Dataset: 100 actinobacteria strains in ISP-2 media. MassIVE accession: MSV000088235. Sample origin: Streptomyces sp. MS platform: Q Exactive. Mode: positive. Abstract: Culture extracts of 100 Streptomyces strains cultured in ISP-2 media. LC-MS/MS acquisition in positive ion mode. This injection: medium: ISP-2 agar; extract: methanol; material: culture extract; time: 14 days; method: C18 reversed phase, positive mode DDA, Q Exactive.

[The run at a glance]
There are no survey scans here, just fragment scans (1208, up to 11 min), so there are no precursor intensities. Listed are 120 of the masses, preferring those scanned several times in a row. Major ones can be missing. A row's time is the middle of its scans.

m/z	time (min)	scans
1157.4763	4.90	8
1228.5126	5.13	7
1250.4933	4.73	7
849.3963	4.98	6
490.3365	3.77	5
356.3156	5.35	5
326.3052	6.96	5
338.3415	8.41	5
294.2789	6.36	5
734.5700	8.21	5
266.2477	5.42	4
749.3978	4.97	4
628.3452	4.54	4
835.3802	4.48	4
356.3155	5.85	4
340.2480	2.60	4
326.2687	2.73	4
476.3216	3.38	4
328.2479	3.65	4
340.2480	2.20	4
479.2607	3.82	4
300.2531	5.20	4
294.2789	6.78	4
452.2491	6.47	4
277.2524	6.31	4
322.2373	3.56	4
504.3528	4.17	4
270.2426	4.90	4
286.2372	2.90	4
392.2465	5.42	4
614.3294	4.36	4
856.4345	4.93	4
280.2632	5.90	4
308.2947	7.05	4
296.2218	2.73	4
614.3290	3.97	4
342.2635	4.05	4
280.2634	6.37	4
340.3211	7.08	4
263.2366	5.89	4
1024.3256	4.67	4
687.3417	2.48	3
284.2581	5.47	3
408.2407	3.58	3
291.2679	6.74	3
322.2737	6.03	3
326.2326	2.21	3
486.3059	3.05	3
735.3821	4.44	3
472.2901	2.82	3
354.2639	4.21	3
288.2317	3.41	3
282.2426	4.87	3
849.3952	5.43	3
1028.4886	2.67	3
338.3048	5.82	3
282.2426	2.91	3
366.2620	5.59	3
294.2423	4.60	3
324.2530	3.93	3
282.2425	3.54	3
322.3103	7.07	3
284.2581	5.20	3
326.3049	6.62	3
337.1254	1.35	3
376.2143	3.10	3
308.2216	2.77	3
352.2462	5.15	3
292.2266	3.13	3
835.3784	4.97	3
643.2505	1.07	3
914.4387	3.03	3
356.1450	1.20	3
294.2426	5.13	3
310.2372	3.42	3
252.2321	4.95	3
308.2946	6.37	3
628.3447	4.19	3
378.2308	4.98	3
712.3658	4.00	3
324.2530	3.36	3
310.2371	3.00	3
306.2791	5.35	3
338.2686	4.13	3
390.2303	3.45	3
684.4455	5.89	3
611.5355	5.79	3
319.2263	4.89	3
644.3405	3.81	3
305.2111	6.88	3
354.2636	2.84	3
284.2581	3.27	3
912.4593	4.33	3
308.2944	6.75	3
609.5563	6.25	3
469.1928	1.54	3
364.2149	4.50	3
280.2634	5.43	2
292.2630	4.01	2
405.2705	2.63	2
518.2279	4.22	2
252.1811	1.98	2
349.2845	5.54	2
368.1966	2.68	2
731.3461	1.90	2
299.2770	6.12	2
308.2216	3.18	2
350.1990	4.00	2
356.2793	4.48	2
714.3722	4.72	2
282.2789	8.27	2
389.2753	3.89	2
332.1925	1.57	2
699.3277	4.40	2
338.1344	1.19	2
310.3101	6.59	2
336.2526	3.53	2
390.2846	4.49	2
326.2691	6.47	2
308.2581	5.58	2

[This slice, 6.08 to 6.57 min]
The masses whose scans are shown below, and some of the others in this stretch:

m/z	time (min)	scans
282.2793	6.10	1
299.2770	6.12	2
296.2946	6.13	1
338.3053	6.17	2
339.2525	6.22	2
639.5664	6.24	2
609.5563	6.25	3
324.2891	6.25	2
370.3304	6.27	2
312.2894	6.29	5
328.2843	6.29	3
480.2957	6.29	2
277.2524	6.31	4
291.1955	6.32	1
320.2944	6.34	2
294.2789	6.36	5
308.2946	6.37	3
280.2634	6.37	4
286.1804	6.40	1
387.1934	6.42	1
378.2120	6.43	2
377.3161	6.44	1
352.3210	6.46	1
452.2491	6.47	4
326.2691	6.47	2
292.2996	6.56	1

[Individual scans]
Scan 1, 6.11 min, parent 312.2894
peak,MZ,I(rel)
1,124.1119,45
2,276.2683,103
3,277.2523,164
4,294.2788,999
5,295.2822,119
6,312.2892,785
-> Composition C19H38NO2+; not identified further. (p = 1.00).
Peaks: 124.1119 C8H14N+; 276.2683 C19H34N+; 277.2523 C19H33O+; 294.2788 C19H36NO+; 312.2892 precursor

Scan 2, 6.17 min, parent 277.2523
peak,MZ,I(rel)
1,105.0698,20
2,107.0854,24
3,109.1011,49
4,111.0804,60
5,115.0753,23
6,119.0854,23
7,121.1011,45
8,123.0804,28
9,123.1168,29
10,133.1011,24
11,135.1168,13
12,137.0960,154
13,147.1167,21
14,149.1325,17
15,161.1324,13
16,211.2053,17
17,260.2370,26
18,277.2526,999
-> Composition C19H33O+; not identified further. (p = 0.98).
Peaks: 105.0698 C8H9+; 107.0854 C8H11+; 109.1011 C8H13+; 111.0804 C7H11O+; 119.0854 C9H11+; 121.1011 C9H13+; 123.0804 C8H11O+; 123.1168 C9H15+; 133.1011 C10H13+; 135.1168 C10H15+; 137.0960 C9H13O+; 147.1167 C11H15+; 149.1325 C11H17+; 161.1324 C12H17+; 211.2053 C14H27O+; 277.2526 precursor

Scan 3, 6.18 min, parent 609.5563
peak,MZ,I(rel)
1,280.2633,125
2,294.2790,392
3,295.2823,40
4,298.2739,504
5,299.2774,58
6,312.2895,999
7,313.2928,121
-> Ranked ion formulas (unconfirmed): C37H73N2O4+, score 0.85. Assuming C37H73N2O4+: fragment formulas: 312.2895 C19H38NO2+, 298.2739 C18H36NO2+, 294.2790 C19H36NO+, 280.2633 C18H34NO+.

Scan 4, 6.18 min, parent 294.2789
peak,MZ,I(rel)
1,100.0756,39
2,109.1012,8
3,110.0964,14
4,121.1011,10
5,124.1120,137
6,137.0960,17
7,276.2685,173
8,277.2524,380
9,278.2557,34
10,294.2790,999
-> Composition C19H36NO+; not identified further. (p = 0.99).
Peaks: 100.0756 C5H10NO+; 124.1120 C8H14N+; 137.0960 C9H13O+; 276.2685 C19H34N+; 277.2524 C19H33O+; 294.2790 precursor

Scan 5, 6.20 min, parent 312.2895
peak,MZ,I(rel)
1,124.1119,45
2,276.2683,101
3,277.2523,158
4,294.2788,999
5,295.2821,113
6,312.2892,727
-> Composition C19H38NO2+; not identified further. (p = 1.00).
Peaks: 124.1119 C8H14N+; 276.2683 C19H34N+; 277.2523 C19H33O+; 294.2788 C19H36NO+; 312.2892 precursor

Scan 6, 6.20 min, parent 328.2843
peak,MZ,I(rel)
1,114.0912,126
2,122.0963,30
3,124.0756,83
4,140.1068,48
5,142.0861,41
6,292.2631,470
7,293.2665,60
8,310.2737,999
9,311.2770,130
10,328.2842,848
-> Composition C19H38NO3+; not identified further. (p = 1.00).
Peaks: 114.0912 C6H12NO+; 124.0756 C7H10NO+; 140.1068 C8H14NO+; 142.0861 C7H12NO2+; 292.2631 C19H34NO+; 310.2737 C19H36NO2+; 328.2842 precursor

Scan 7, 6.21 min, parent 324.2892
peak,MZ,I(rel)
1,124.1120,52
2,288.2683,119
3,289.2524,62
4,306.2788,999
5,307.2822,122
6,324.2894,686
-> Composition C20H38NO2+; not identified further. (p = 1.00).
Peaks: 124.1120 C8H14N+; 288.2683 C20H34N+; 289.2524 C20H33O+; 306.2788 C20H36NO+; 324.2894 precursor

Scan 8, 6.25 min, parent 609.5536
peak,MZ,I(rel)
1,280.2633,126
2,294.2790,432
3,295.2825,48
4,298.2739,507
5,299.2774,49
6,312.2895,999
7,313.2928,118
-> Ranked ion formulas (unconfirmed): C37H73N2O4+, score 0.26.

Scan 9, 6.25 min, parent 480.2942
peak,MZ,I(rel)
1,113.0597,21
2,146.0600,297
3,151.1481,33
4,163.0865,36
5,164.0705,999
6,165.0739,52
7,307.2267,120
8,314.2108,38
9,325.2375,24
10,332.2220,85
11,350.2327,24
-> Likely formula C26H41NO7 ([M+H]+, ion C26H42NO7+). (p = 0.85).
Peaks: 146.0600 C9H8NO+; 164.0705 C9H10NO2+; 307.2267 C19H31O3+; 332.2220 C20H30NO3+

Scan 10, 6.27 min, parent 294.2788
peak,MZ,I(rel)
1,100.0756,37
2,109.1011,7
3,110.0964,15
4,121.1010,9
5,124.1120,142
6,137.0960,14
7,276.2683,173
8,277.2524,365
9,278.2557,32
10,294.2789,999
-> Composition C19H36NO+; not identified further. (p = 0.99).
Peaks: 100.0756 C5H10NO+; 110.0964 C7H12N+; 124.1120 C8H14N+; 276.2683 C19H34N+; 277.2524 C19H33O+; 294.2789 precursor

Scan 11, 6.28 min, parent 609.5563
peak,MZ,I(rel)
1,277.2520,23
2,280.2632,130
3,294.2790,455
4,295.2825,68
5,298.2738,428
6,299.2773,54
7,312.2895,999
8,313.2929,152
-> Ranked ion formulas (unconfirmed): C37H73N2O4+, score 0.88. Assuming C37H73N2O4+: fragments: 312.2895 C19H38NO2+, 298.2738 C18H36NO2+, 294.2790 C19H36NO+, 280.2632 C18H34NO+.

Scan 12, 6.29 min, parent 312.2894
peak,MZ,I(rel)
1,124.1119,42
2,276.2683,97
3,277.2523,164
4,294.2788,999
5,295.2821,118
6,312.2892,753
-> Composition C19H38NO2+; not identified further. (p = 1.00).
Peaks: 124.1119 C8H14N+; 276.2683 C19H34N+; 277.2523 C19H33O+; 294.2788 C19H36NO+; 312.2892 precursor

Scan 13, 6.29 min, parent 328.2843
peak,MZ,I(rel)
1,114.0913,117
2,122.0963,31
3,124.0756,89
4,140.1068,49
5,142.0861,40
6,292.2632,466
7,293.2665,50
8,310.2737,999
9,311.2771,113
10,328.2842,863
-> Composition C19H38NO3+; not identified further. (p = 1.00).
Peaks: 114.0913 C6H12NO+; 124.0756 C7H10NO+; 140.1068 C8H14NO+; 292.2632 C19H34NO+; 310.2737 C19H36NO2+; 328.2842 precursor

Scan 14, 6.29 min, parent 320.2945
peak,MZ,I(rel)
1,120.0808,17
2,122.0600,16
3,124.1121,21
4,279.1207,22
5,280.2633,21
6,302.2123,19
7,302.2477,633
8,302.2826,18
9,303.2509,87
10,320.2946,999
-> Best ion formula, uncertain: C21H38NO+. Another ion of the same compound would help confirm this.

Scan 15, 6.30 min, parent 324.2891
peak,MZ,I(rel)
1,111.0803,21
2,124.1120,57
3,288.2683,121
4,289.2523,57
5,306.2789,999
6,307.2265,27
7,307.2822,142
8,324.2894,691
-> Composition C20H38NO2+; not identified further. (p = 1.00).
Peaks: 124.1120 C8H14N+; 288.2683 C20H34N+; 289.2523 C20H33O+; 306.2789 C20H36NO+; 324.2894 precursor

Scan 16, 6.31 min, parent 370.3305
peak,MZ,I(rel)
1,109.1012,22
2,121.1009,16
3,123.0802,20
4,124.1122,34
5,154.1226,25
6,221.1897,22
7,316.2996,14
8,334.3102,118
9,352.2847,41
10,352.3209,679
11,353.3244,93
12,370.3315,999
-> Likely formula C22H43NO3 ([M+H]+, ion C22H44NO3+). (p = 0.86).
Peaks: 124.1122 C8H14N+; 334.3102 C22H40NO+; 352.3209 C22H42NO2+; 370.3315 precursor

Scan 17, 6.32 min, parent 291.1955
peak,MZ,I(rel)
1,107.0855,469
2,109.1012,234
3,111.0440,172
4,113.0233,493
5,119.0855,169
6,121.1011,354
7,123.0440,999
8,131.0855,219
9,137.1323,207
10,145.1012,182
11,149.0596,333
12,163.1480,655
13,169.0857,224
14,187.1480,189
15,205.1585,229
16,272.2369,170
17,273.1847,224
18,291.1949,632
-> Composition C18H27O3+; not identified further. (p = 1.00).
Peaks: 107.0855 C8H11+; 109.1012 C8H13+; 111.0440 C6H7O2+; 113.0233 C5H5O3+; 119.0855 C9H11+; 121.1011 C9H13+; 123.0440 C7H7O2+; 131.0855 C10H11+; 137.1323 C10H17+; 145.1012 C11H13+; 149.0596 C9H9O2+; 163.1480 C12H19+; 169.0857 C9H13O3+; 187.1480 C14H19+; 205.1585 C14H21O+; 273.1847 C18H25O2+; 291.1949 precursor

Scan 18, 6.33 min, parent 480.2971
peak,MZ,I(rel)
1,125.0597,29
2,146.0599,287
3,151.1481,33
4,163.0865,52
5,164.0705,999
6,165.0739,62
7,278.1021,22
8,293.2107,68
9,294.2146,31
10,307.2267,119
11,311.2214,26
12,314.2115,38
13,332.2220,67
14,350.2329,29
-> Likely formula C26H41NO7 ([M+H]+, ion C26H42NO7+). (p = 0.85).
Peaks: 146.0599 C9H8NO+; 164.0705 C9H10NO2+; 293.2107 C18H29O3+; 307.2267 C19H31O3+; 332.2220 C20H30NO3+

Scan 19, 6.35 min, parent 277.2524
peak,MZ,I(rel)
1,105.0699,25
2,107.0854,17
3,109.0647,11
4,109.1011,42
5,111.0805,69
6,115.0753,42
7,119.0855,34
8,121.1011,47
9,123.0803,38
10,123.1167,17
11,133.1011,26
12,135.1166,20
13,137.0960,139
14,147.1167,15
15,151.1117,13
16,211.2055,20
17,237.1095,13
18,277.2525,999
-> Composition C19H33O+; not identified further. (p = 0.98).
Peaks: 105.0699 C8H9+; 107.0854 C8H11+; 109.0647 C7H9O+; 109.1011 C8H13+; 111.0805 C7H11O+; 119.0855 C9H11+; 121.1011 C9H13+; 123.0803 C8H11O+; 123.1167 C9H15+; 133.1011 C10H13+; 135.1166 C10H15+; 137.0960 C9H13O+; 147.1167 C11H15+; 151.1117 C10H15O+; 211.2055 C14H27O+; 277.2525 precursor

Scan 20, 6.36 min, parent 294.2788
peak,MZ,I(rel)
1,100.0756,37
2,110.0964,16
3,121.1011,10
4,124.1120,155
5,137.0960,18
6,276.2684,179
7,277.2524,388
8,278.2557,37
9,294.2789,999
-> Composition C19H36NO+; not identified further. (p = 0.99).
Peaks: 100.0756 C5H10NO+; 110.0964 C7H12N+; 124.1120 C8H14N+; 137.0960 C9H13O+; 276.2684 C19H34N+; 277.2524 C19H33O+; 294.2789 precursor

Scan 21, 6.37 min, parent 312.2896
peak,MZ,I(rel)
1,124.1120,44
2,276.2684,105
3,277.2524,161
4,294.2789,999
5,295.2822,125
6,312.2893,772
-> Likely formula C19H37NO2 ([M+H]+, ion C19H38NO2+). (p = 0.81).
Peaks: 124.1120 C8H14N+; 276.2684 C19H34N+; 277.2524 C19H33O+; 294.2789 C19H36NO+; 312.2893 precursor

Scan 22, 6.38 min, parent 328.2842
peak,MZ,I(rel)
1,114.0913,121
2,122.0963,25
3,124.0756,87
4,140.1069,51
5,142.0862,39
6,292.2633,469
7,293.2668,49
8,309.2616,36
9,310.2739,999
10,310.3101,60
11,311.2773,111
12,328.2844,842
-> Likely formula C19H37NO3 ([M+H]+, ion C19H38NO3+). (p = 0.86).
Peaks: 114.0913 C6H12NO+; 124.0756 C7H10NO+; 140.1069 C8H14NO+; 292.2633 C19H34NO+; 310.2739 C19H36NO2+; 328.2844 precursor

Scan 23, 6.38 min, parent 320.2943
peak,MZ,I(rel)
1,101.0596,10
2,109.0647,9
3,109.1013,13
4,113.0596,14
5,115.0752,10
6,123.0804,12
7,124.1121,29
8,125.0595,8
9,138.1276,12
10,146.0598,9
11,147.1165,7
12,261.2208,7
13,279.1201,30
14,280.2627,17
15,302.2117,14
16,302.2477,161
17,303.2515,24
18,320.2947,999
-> Small ions: 138.1276 C9H16N+, 124.1121 C8H14N+, 109.1013 C8H13+.

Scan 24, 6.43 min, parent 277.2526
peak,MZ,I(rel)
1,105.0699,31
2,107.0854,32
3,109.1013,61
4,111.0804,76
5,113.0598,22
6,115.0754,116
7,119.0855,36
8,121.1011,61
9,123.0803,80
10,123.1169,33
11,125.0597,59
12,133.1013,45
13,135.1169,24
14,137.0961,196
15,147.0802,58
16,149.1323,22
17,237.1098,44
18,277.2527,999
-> Composition C19H33O+; not identified further. (p = 0.98).
Peaks: 105.0699 C8H9+; 107.0854 C8H11+; 109.1013 C8H13+; 111.0804 C7H11O+; 119.0855 C9H11+; 121.1011 C9H13+; 123.0803 C8H11O+; 123.1169 C9H15+; 133.1013 C10H13+; 135.1169 C10H15+; 137.0961 C9H13O+; 149.1323 C11H17+; 277.2527 precursor

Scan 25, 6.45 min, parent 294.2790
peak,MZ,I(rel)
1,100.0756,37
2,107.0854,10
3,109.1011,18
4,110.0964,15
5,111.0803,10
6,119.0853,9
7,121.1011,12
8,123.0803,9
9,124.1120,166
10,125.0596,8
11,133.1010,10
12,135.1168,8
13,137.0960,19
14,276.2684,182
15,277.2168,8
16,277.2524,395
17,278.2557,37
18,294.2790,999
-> Composition C19H36NO+; not identified further. (p = 0.99).
Peaks: 100.0756 C5H10NO+; 109.1011 C8H13+; 124.1120 C8H14N+; 137.0960 C9H13O+; 276.2684 C19H34N+; 277.2524 C19H33O+; 294.2790 precursor

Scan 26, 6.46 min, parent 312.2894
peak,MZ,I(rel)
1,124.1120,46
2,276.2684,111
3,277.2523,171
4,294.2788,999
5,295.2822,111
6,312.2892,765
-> Composition C19H38NO2+; not identified further. (p = 1.00).
Peaks: 124.1120 C8H14N+; 276.2684 C19H34N+; 277.2523 C19H33O+; 294.2788 C19H36NO+; 312.2892 precursor

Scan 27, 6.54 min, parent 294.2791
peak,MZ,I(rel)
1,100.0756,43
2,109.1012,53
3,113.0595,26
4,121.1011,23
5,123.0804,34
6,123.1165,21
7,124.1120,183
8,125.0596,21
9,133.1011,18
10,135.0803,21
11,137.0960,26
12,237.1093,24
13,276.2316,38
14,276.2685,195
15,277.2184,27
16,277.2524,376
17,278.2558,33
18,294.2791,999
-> Composition C19H36NO+; not identified further. (p = 0.99).
Peaks: 100.0756 C5H10NO+; 109.1012 C8H13+; 121.1011 C9H13+; 123.0804 C8H11O+; 123.1165 C9H15+; 124.1120 C8H14N+; 133.1011 C10H13+; 135.0803 C9H11O+; 137.0960 C9H13O+; 276.2685 C19H34N+; 277.2524 C19H33O+; 294.2791 precursor

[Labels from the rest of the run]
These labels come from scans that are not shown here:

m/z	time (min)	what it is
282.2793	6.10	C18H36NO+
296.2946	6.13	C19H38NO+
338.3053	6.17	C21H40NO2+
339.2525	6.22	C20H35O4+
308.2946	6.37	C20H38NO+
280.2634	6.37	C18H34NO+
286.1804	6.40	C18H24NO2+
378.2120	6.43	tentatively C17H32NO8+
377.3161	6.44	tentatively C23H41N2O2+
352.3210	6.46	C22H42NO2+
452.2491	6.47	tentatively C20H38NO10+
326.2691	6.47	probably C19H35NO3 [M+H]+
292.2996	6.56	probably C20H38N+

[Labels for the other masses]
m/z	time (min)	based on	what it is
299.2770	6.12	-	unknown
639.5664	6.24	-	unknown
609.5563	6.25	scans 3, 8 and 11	unknown
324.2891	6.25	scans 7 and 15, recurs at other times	C20H38NO2+ (perhaps background, or a peak's tail)
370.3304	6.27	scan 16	probably C22H43NO3 [M+H]+
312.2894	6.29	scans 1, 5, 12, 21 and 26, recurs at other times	probably C19H37NO2 [M+H]+ (perhaps background, or a peak's tail)
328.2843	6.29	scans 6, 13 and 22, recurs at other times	probably C19H37NO3 [M+H]+ (perhaps background, or a peak's tail)
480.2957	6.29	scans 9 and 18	probably C26H41NO7 [M+H]+
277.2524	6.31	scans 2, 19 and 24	C19H33O+
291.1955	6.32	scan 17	C18H27O3+
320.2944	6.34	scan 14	tentatively C21H38NO+
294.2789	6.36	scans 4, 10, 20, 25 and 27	C19H36NO+
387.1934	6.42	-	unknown